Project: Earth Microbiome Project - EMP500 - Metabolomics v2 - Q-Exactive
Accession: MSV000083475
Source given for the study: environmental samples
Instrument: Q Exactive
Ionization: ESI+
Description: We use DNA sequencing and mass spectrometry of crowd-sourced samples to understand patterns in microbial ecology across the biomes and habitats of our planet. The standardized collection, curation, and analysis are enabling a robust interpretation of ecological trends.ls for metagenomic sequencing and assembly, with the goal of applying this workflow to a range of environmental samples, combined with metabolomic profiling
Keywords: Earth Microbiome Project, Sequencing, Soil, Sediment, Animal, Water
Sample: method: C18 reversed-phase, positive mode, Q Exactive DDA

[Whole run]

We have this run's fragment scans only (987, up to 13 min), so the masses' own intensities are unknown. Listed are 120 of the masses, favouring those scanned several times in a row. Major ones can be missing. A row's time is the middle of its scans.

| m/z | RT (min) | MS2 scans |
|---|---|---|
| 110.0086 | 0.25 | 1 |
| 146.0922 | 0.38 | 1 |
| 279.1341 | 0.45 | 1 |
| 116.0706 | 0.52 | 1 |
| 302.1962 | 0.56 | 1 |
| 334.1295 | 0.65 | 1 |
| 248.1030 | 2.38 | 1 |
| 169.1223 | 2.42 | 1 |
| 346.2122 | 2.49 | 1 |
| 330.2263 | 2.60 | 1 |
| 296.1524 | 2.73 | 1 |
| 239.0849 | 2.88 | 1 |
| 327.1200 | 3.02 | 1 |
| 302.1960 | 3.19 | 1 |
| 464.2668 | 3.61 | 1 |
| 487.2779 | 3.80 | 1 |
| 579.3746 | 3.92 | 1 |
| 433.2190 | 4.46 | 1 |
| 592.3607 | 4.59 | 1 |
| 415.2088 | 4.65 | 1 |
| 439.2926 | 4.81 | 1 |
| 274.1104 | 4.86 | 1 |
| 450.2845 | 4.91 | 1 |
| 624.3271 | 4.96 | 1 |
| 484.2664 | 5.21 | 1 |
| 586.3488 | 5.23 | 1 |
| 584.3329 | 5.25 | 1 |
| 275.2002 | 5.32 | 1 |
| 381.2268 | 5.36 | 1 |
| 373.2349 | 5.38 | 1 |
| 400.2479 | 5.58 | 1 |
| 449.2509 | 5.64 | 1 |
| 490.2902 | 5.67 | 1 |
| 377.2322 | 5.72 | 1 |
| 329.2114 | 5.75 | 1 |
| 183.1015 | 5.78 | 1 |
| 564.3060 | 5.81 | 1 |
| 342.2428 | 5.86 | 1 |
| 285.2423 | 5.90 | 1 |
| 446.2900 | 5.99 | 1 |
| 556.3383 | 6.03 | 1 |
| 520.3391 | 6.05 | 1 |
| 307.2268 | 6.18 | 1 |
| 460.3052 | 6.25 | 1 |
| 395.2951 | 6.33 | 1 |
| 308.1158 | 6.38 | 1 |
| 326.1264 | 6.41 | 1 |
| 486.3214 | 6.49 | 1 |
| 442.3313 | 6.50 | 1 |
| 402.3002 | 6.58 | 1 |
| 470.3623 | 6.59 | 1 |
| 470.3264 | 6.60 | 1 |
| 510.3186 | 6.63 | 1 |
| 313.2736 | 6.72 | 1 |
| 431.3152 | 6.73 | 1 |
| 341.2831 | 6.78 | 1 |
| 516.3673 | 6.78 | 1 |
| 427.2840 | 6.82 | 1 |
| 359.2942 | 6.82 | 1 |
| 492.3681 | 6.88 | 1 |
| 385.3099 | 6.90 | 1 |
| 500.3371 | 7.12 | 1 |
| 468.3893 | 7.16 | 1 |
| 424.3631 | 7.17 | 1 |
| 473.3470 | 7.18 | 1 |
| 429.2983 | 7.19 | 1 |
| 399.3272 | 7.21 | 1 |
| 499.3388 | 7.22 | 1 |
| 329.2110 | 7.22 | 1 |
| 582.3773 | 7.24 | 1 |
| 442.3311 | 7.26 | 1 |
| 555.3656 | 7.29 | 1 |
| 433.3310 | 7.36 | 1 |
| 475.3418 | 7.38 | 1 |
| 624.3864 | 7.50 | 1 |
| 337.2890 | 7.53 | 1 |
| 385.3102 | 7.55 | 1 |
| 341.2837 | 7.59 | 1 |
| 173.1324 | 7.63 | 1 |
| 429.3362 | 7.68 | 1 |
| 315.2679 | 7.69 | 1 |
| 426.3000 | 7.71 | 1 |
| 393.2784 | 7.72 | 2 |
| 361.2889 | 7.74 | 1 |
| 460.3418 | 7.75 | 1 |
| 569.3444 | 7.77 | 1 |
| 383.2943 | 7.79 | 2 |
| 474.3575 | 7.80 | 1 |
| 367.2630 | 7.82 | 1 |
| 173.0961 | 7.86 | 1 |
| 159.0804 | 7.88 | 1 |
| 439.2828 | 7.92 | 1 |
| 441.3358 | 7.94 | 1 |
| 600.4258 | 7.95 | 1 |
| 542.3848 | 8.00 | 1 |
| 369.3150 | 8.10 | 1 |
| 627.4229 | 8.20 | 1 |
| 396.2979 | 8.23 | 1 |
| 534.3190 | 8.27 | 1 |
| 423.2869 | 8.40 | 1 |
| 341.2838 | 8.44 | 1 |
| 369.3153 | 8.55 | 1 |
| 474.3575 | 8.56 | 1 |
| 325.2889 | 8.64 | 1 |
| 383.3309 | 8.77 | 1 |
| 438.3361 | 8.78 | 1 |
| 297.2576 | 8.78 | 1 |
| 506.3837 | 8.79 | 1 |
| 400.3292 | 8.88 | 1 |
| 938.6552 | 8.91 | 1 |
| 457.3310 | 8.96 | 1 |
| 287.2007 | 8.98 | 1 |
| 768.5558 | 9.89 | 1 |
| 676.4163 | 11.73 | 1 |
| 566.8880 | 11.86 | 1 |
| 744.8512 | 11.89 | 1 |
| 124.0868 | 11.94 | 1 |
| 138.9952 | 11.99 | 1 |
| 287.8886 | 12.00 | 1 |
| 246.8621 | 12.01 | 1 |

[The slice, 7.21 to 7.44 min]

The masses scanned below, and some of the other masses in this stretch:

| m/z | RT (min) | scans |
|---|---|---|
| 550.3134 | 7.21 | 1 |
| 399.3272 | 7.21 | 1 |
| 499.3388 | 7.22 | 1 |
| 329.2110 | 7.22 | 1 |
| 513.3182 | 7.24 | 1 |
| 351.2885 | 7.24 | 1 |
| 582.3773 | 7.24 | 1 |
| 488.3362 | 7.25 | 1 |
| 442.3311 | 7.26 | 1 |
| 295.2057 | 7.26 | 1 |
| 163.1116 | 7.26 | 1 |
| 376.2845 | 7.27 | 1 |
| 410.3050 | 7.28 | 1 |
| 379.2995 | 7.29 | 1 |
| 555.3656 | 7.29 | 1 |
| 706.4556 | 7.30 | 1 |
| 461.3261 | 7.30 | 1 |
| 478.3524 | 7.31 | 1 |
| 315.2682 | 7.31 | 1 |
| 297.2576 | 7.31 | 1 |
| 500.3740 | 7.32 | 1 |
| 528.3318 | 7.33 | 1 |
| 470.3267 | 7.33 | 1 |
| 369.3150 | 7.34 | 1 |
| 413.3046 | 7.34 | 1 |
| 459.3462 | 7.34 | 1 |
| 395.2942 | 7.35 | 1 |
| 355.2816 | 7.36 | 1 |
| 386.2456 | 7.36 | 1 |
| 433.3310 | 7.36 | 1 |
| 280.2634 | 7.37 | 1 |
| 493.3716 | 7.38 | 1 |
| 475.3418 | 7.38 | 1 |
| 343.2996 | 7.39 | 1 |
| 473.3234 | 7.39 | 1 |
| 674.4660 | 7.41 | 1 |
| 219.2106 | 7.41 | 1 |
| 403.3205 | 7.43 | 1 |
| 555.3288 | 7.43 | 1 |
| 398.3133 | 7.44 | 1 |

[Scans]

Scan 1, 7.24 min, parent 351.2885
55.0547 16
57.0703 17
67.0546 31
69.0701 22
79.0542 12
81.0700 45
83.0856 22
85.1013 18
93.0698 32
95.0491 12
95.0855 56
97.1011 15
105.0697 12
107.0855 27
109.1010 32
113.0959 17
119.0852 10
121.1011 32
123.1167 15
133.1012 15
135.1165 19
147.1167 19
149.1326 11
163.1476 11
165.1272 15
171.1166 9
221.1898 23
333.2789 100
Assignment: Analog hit: 2,4,6-Tri-tert-butylphenol | CC(C)(C)c1cc(C(C)(C)C)c(O)c(C(C)(C)C)c1 | [M+H]+ | delta +88.0524 | +C4H8O2. So [M+H]+ of C22H38O3. The link is tentative.
Peaks:
55.0547: C4H7+
57.0703: C4H9+
67.0546: C5H7+
69.0701: C5H9+
79.0542: C6H7+
81.0700: C6H9+
83.0856: C6H11+
93.0698: C7H9+
95.0855: C7H11+
105.0697: C8H9+
107.0855: C8H11+
109.1010: C8H13+
119.0852: C9H11+
147.1167: C11H15+
149.1326: C11H17+
163.1476: C12H19+
333.2789: C22H37O2+ (H2O lost)

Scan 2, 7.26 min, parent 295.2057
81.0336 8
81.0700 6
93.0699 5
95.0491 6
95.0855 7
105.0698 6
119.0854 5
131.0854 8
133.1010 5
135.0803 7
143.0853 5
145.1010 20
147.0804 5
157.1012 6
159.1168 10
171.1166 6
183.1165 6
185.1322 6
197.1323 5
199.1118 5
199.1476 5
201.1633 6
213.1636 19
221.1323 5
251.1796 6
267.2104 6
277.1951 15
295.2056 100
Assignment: Ion formula C21H27O+; adduct and structure open.
Peaks:
81.0336: C5H5O+
81.0700: C6H9+
93.0699: C7H9+
95.0491: C6H7O+
95.0855: C7H11+
105.0698: C8H9+
119.0854: C9H11+
131.0854: C10H11+
135.0803: C9H11O+
143.0853: C11H11+
145.1010: C11H13+
147.0804: C10H11O+
157.1012: C12H13+
159.1168: C12H15+
171.1166: C13H15+
183.1165: C14H15+
185.1322: C14H17+
197.1323: C15H17+ (C6H10O lost)
199.1118: C14H15O+ (C7H12 lost)
199.1476: C15H19+ (C6H8O lost)
201.1633: C15H21+ (C6H6O lost)
213.1636: C16H21+ (C5H6O lost)
221.1323: C17H17+ (C4H10O lost)
251.1796: C19H23+ (C2H4O lost)
267.2104: C20H27+ (CO lost)
277.1951: C21H25+ (H2O lost)
295.2056: C21H27O+ precursor

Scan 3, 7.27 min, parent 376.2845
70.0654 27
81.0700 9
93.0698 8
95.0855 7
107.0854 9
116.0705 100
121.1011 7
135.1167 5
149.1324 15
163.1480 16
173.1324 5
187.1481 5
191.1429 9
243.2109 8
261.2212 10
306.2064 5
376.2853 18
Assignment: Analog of FA 18:3 amide of norvaline; mass difference -2.0157, -H2. That gives C23H37NO3 ([M+H]+). Likely change: two fewer hydrogens (one more ring or double bond). The link is tentative.
Peaks:
70.0654: C4H8N+
81.0700: C6H9+
93.0698: C7H9+
95.0855: C7H11+
107.0854: C8H11+
116.0705: C5H10NO2+
149.1324: C11H17+
163.1480: C12H19+
173.1324: C13H17+
187.1481: C14H19+
243.2109: C18H27+
261.2212: C18H29O+
376.2853: C23H38NO3+ precursor

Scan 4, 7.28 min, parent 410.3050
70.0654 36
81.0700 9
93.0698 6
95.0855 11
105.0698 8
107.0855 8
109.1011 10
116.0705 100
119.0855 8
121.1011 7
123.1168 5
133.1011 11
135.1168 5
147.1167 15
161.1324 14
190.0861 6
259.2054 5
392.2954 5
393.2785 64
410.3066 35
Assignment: Ion formula C27H40NO2+; adduct and structure open.
Peaks:
70.0654: C4H8N+
81.0700: C6H9+
93.0698: C7H9+
95.0855: C7H11+
105.0698: C8H9+
107.0855: C8H11+
109.1011: C8H13+
116.0705: C5H10NO2+
119.0855: C9H11+
147.1167: C11H15+
161.1324: C12H17+
190.0861: C11H12NO2+
259.2054: C18H27O+
392.2954: C27H38NO+ (H2O lost)
393.2785: C27H37O2+ (NH3 lost)
410.3066: C27H40NO2+ precursor

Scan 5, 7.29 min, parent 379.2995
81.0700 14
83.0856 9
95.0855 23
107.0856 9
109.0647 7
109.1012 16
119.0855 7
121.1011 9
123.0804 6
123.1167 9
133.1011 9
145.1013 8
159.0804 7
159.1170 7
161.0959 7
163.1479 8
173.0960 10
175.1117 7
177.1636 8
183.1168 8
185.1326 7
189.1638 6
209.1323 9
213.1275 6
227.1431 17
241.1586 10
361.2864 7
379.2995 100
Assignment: Tentative composition C27H39O+.
Peaks:
81.0700: C6H9+
83.0856: C6H11+
95.0855: C7H11+
107.0856: C8H11+
109.0647: C7H9O+
109.1012: C8H13+
119.0855: C9H11+
123.0804: C8H11O+
145.1013: C11H13+
159.0804: C11H11O+
159.1170: C12H15+
161.0959: C11H13O+
163.1479: C12H19+
173.0960: C12H13O+
175.1117: C12H15O+
177.1636: C13H21+
183.1168: C14H15+
185.1326: C14H17+
189.1638: C14H21+
209.1323: C16H17+
213.1275: C15H17O+
227.1431: C16H19O+
241.1586: C17H21O+
379.2995: C27H39O+ precursor

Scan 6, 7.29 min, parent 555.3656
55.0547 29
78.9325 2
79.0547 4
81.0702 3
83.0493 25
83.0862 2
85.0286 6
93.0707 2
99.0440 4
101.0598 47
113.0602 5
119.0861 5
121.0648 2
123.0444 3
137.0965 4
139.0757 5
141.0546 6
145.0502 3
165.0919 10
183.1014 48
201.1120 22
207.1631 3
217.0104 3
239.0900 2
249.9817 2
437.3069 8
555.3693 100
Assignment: Small ions: 141.0546 C7H9O3+, 139.0757 C8H11O2+, 137.0965 C9H13O+, 123.0444 C7H7O2+, 101.0598 C5H9O2+, 99.0440 C5H7O2+, 85.0286 C4H5O2+, 83.0493 C5H7O+, 81.0702 C6H9+.

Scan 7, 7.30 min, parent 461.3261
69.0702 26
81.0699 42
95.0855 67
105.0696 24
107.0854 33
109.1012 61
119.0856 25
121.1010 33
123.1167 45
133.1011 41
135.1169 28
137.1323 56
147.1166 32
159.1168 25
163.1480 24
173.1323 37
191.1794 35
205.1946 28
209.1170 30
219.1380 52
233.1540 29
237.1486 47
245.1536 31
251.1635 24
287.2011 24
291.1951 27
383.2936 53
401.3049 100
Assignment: Ion formula C28H45O5+; adduct and structure open. Class: Prenol lipids.
Peaks:
69.0702: C5H9+
81.0699: C6H9+
95.0855: C7H11+
105.0696: C8H9+
107.0854: C8H11+
109.1012: C8H13+
119.0856: C9H11+
137.1323: C10H17+
147.1166: C11H15+
159.1168: C12H15+
163.1480: C12H19+
173.1323: C13H17+
191.1794: C14H23+
205.1946: C15H25+
209.1170: C12H17O3+
219.1380: C14H19O2+
233.1540: C15H21O2+
237.1486: C14H21O3+
245.1536: C16H21O2+
251.1635: C15H23O3+
287.2011: C19H27O2+
291.1951: C18H27O3+
383.2936: C26H39O2+ (C2H6O3 lost)
401.3049: C26H41O3+ (C2H4O2 lost)

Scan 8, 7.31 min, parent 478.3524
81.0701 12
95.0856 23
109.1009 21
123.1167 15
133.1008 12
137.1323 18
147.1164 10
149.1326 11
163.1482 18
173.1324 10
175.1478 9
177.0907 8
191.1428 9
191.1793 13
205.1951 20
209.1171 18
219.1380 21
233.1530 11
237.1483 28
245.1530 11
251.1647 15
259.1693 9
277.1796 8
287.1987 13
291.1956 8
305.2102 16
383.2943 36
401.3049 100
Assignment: Ion formula C28H48NO5+; adduct and structure open.
Peaks:
81.0701: C6H9+
95.0856: C7H11+
109.1009: C8H13+
137.1323: C10H17+
147.1164: C11H15+
149.1326: C11H17+
163.1482: C12H19+
173.1324: C13H17+
175.1478: C13H19+
177.0907: C11H13O2+
191.1428: C13H19O+
191.1793: C14H23+
205.1951: C15H25+
209.1171: C12H17O3+
219.1380: C14H19O2+
233.1530: C15H21O2+
237.1483: C14H21O3+
245.1530: C16H21O2+
251.1647: C15H23O3+
259.1693: C17H23O2+
277.1796: C17H25O3+
291.1956: C18H27O3+
305.2102: C19H29O3+
383.2943: C26H39O2+
401.3049: C26H41O3+ (C2H7NO2 lost)

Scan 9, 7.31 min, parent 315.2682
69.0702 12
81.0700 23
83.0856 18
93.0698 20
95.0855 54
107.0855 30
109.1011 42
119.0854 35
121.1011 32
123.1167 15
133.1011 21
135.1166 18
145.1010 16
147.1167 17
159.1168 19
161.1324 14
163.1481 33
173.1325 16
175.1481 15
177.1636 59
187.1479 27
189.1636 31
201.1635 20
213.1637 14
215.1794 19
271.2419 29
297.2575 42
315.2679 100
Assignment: Ion formula C22H35O+; adduct and structure open. Class: Steroids and steroid derivatives.
Peaks:
69.0702: C5H9+
81.0700: C6H9+
83.0856: C6H11+
93.0698: C7H9+
95.0855: C7H11+
107.0855: C8H11+
109.1011: C8H13+
119.0854: C9H11+
145.1010: C11H13+
147.1167: C11H15+
159.1168: C12H15+
161.1324: C12H17+
163.1481: C12H19+
173.1325: C13H17+
175.1481: C13H19+
177.1636: C13H21+
187.1479: C14H19+
189.1636: C14H21+
201.1635: C15H21+
213.1637: C16H21+
215.1794: C16H23+
271.2419: C20H31+ (C2H4O lost)
297.2575: C22H33+ (H2O lost)
315.2679: C22H35O+ precursor

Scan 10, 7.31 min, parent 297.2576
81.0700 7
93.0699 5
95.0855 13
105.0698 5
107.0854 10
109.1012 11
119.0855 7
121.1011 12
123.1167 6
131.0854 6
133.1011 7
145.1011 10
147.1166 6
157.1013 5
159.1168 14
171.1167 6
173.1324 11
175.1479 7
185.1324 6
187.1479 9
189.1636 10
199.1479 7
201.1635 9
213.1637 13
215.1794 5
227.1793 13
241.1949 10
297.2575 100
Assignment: Ion formula C22H33+; adduct and structure open.
Peaks:
81.0700: C6H9+
93.0699: C7H9+
95.0855: C7H11+
105.0698: C8H9+
107.0854: C8H11+
109.1012: C8H13+
119.0855: C9H11+
131.0854: C10H11+
145.1011: C11H13+
147.1166: C11H15+
157.1013: C12H13+
159.1168: C12H15+
171.1167: C13H15+
173.1324: C13H17+
175.1479: C13H19+
185.1324: C14H17+
187.1479: C14H19+
189.1636: C14H21+
199.1479: C15H19+ (C7H14 lost)
201.1635: C15H21+ (C7H12 lost)
213.1637: C16H21+ (C6H12 lost)
215.1794: C16H23+ (C6H10 lost)
227.1793: C17H23+ (C5H10 lost)
241.1949: C18H25+ (C4H8 lost)
297.2575: C22H33+ precursor

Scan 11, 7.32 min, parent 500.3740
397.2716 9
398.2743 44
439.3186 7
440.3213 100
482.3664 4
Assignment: Tentative composition C31H50NO4+. This ion alone may not settle the call.

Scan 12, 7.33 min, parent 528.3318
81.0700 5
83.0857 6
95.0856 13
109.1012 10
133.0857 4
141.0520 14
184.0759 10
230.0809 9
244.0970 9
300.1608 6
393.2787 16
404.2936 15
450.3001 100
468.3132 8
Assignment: Ranked ion formulas (unconfirmed): C31H46NO6+ 0.80. If C31H46NO6+: assigned ions: 450.3001 C29H40NO3+, 404.2936 C28H38NO+, 393.2787 C27H37O2+, 244.0970 C14H14NO3+, 230.0809 C13H12NO3+, 184.0759 C12H10NO+, 109.1012 C8H13+, 95.0856 C7H11+, 83.0857 C6H11+, 81.0700 C6H9+.

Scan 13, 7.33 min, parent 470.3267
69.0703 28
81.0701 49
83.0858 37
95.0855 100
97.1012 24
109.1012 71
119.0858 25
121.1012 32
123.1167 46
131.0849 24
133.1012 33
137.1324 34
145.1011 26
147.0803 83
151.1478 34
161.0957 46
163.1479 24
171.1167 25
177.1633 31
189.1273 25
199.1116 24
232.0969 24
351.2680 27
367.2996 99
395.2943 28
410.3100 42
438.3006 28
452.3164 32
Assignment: Tentative composition C29H44NO4+.
Peaks:
69.0703: C5H9+
81.0701: C6H9+
83.0858: C6H11+
95.0855: C7H11+
97.1012: C7H13+
109.1012: C8H13+
119.0858: C9H11+
131.0849: C10H11+
137.1324: C10H17+
145.1011: C11H13+
147.0803: C10H11O+
151.1478: C11H19+
161.0957: C11H13O+
163.1479: C12H19+
171.1167: C13H15+
177.1633: C13H21+
189.1273: C13H17O+
199.1116: C14H15O+
232.0969: C13H14NO3+
351.2680: C25H35O+
367.2996: C26H39O+
395.2943: C27H39O2+ (C2H5NO2 lost)
438.3006: C28H40NO3+ (CH4O lost)
452.3164: C29H42NO3+ (H2O lost)

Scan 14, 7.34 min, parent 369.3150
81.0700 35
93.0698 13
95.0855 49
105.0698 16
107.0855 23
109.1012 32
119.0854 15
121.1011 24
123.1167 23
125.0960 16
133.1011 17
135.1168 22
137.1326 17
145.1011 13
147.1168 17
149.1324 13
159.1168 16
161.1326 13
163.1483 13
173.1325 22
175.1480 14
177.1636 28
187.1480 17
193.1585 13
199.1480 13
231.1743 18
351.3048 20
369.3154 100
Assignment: Ion formula C26H41O+; adduct and structure open.
Peaks:
81.0700: C6H9+
93.0698: C7H9+
95.0855: C7H11+
105.0698: C8H9+
107.0855: C8H11+
109.1012: C8H13+
119.0854: C9H11+
125.0960: C8H13O+
137.1326: C10H17+
145.1011: C11H13+
147.1168: C11H15+
149.1324: C11H17+
159.1168: C12H15+
161.1326: C12H17+
163.1483: C12H19+
173.1325: C13H17+
175.1480: C13H19+
177.1636: C13H21+
187.1480: C14H19+
193.1585: C13H21O+
199.1480: C15H19+
231.1743: C16H23O+
351.3048: C26H39+ (H2O lost)
369.3154: C26H41O+ precursor

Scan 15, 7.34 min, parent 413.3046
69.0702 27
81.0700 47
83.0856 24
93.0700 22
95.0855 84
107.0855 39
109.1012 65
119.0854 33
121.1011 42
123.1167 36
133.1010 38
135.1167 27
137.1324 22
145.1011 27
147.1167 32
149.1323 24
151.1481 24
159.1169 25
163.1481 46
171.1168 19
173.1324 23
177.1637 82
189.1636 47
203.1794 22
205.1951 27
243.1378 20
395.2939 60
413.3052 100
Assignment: Level 3: related to the [M+H]+ ion of Betulonic acid, C=C(C)C1CCC2(C(=O)O)CCC3(C)C(CCC4C5(C)CCC(=O)C(C)(C)C5CCC43C)C12, with -C3H6 (-42.0470 Da). So [M+H]+ of C27H40O3. The scaffold is a hypothesis.
Peaks:
81.0700: C6H9+
93.0700: C7H9+
95.0855: C7H11+
107.0855: C8H11+
109.1012: C8H13+
119.0854: C9H11+
137.1324: C10H17+
145.1011: C11H13+
147.1167: C11H15+
149.1323: C11H17+
159.1169: C12H15+
163.1481: C12H19+
171.1168: C13H15+
173.1324: C13H17+
177.1637: C13H21+
189.1636: C14H21+
203.1794: C15H23+
395.2939: C27H39O2+ (H2O lost)
413.3052: C27H41O3+ precursor

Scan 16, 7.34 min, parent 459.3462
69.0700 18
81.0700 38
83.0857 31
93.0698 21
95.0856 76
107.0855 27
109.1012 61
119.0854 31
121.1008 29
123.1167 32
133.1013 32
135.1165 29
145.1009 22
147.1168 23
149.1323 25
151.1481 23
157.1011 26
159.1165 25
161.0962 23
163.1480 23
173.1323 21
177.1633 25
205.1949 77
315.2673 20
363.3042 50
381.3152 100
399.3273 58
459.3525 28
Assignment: C29H47O4+; most likely C29H46O4 as [M+H]+. No structure assigned. Class: Prenol lipids.
Peaks:
69.0700: C5H9+
81.0700: C6H9+
83.0857: C6H11+
93.0698: C7H9+
95.0856: C7H11+
107.0855: C8H11+
109.1012: C8H13+
119.0854: C9H11+
145.1009: C11H13+
147.1168: C11H15+
149.1323: C11H17+
151.1481: C11H19+
157.1011: C12H13+
159.1165: C12H15+
161.0962: C11H13O+
163.1480: C12H19+
173.1323: C13H17+
177.1633: C13H21+
205.1949: C15H25+
315.2673: C22H35O+
363.3042: C27H39+
381.3152: C27H41O+ (C2H6O3 lost)

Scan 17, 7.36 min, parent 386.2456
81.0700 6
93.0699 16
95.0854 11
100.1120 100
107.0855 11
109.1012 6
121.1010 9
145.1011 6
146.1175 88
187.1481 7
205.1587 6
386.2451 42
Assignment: Ion formula C25H33NNaO+; adduct and structure open. This ion alone may not settle the call.
Peaks:
81.0700: C6H9+
93.0699: C7H9+
95.0854: C7H11+
100.1120: C6H14N+
107.0855: C8H11+
109.1012: C8H13+
145.1011: C11H13+
187.1481: C14H19+
205.1587: C14H21O+
386.2451: C25H33NNaO+ precursor

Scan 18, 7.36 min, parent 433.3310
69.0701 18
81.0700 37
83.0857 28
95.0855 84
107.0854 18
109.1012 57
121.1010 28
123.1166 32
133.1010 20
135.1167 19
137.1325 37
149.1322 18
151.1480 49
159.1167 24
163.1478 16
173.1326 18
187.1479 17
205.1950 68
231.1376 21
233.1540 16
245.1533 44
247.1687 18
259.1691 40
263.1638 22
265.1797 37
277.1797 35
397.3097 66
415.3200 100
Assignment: Ion formula C27H45O4+; adduct and structure open.
Peaks:
69.0701: C5H9+
81.0700: C6H9+
83.0857: C6H11+
95.0855: C7H11+
107.0854: C8H11+
109.1012: C8H13+
137.1325: C10H17+
149.1322: C11H17+
151.1480: C11H19+
159.1167: C12H15+
163.1478: C12H19+
173.1326: C13H17+
187.1479: C14H19+
205.1950: C15H25+
231.1376: C15H19O2+
233.1540: C15H21O2+
245.1533: C16H21O2+
247.1687: C16H23O2+
259.1691: C17H23O2+
263.1638: C16H23O3+
265.1797: C16H25O3+
277.1797: C17H25O3+
397.3097: C27H41O2+ (2 H2O lost)
415.3200: C27H43O3+ (H2O lost)

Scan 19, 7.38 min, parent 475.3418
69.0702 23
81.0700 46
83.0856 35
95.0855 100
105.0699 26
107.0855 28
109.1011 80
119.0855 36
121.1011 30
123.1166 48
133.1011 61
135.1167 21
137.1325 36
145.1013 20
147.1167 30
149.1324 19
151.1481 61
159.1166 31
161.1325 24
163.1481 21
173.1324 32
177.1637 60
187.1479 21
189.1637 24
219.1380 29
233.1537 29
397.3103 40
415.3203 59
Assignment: Ion formula C29H47O5+; adduct and structure open.
Peaks:
69.0702: C5H9+
81.0700: C6H9+
83.0856: C6H11+
95.0855: C7H11+
105.0699: C8H9+
107.0855: C8H11+
109.1011: C8H13+
119.0855: C9H11+
137.1325: C10H17+
145.1013: C11H13+
147.1167: C11H15+
149.1324: C11H17+
151.1481: C11H19+
159.1166: C12H15+
161.1325: C12H17+
163.1481: C12H19+
173.1324: C13H17+
177.1637: C13H21+
187.1479: C14H19+
189.1637: C14H21+
219.1380: C14H19O2+
233.1537: C15H21O2+
397.3103: C27H41O2+ (C2H6O3 lost)
415.3203: C27H43O3+ (C2H4O2 lost)

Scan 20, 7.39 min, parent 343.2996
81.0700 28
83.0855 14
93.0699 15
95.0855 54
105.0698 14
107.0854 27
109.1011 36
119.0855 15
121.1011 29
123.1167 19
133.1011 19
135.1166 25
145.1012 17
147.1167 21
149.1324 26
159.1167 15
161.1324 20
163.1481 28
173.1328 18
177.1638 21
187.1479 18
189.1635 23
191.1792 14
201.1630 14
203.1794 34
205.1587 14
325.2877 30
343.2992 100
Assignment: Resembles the [M+H-H2O]+ spectrum of 24(S)-hydroxycholesterol (CC(C)C(O)CCC(C)C1CCC2C3CC=C4CC(O)CCC4(C)C3CCC12C, m/z 385.3465); the precursor differs by -C3H6. That gives C24H39O+. Treat the relationship as a lead only.
Peaks:
81.0700: C6H9+
83.0855: C6H11+
93.0699: C7H9+
95.0855: C7H11+
105.0698: C8H9+
107.0854: C8H11+
109.1011: C8H13+
119.0855: C9H11+
145.1012: C11H13+
147.1167: C11H15+
149.1324: C11H17+
159.1167: C12H15+
161.1324: C12H17+
163.1481: C12H19+
173.1328: C13H17+
177.1638: C13H21+
187.1479: C14H19+
189.1635: C14H21+
191.1792: C14H23+
201.1630: C15H21+
203.1794: C15H23+
343.2992: C24H39O+ precursor

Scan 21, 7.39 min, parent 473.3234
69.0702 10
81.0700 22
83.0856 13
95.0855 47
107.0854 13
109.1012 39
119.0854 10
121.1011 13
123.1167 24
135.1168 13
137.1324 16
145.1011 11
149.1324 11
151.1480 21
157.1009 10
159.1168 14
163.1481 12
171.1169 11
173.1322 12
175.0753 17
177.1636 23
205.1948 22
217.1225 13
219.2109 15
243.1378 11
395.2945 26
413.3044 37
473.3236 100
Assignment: Small ions: 173.1322 C13H17+, 171.1169 C13H15+, 163.1481 C12H19+, 159.1168 C12H15+, 157.1009 C12H13+, 151.1480 C11H19+, 149.1324 C11H17+, 145.1011 C11H13+, 137.1324 C10H17+, 119.0854 C9H11+, 109.1012 C8H13+, 107.0854 C8H11+, 95.0855 C7H11+, 83.0856 C6H11+, 81.0700 C6H9+, 69.0702 C5H9+. Ranked ion formulas (unconfirmed): C27H46NaO5+ 0.11.

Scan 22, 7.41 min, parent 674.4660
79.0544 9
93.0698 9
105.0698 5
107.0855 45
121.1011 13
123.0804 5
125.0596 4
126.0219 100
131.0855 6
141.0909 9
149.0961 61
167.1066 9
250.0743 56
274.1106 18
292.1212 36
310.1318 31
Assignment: Small ions: 167.1066 C10H15O2+, 149.0961 C10H13O+, 141.0909 C8H13O2+, 131.0855 C10H11+, 107.0855 C8H11+, 105.0698 C8H9+, 93.0698 C7H9+, 79.0544 C6H7+. Ranked ion formulas (unconfirmed): C36H68NO8S+ 0.13.

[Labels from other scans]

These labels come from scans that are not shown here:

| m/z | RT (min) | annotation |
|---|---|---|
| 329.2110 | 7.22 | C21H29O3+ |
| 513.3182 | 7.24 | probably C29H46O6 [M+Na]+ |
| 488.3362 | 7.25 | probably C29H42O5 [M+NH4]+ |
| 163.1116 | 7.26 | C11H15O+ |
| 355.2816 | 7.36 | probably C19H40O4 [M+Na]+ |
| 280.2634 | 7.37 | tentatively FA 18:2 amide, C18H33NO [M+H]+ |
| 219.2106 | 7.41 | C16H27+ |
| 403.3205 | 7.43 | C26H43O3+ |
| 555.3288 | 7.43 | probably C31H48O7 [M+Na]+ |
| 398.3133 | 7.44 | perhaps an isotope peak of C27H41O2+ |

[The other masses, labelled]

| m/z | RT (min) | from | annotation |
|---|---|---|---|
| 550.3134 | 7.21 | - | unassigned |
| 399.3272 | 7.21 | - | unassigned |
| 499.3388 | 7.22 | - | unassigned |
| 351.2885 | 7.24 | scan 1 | probably C22H38O3 [M+H]+ |
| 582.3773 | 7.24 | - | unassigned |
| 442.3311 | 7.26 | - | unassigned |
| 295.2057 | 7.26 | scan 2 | C21H27O+ |
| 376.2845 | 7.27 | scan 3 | probably C23H37NO3 [M+H]+ |
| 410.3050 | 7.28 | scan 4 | C27H40NO2+ |
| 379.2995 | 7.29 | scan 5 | tentatively C27H39O+ |
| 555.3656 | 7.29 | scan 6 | unassigned |
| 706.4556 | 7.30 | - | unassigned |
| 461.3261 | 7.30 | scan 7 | C28H45O5+ |
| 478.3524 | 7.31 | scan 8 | C28H48NO5+ |
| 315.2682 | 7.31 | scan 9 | C22H35O+ |
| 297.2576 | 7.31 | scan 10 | C22H33+ |
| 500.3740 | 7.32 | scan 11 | tentatively C31H50NO4+ |
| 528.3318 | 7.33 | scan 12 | unassigned |
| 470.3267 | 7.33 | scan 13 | tentatively C29H44NO4+ |
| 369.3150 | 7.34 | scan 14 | C26H41O+ |
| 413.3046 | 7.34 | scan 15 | probably C27H40O3 [M+H]+ |
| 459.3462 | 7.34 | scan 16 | probably C29H46O4 [M+H]+ |
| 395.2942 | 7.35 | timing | probably [M+H-H2O]+ of the molecule that gives 413.3046 (C27H40O3) |
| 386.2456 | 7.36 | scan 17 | probably C25H33NNaO+ |
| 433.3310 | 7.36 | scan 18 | C27H45O4+ |
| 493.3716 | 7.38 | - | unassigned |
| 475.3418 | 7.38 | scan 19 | C29H47O5+ |
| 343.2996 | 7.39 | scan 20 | C24H39O+ |
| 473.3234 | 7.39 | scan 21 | unassigned |
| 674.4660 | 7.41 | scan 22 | unassigned |

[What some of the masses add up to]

- At 7.34 min, 2 masses probably come from one molecule, C27H40O3: 413.3046 [M+H]+ and 395.2942 [M+H-H2O]+.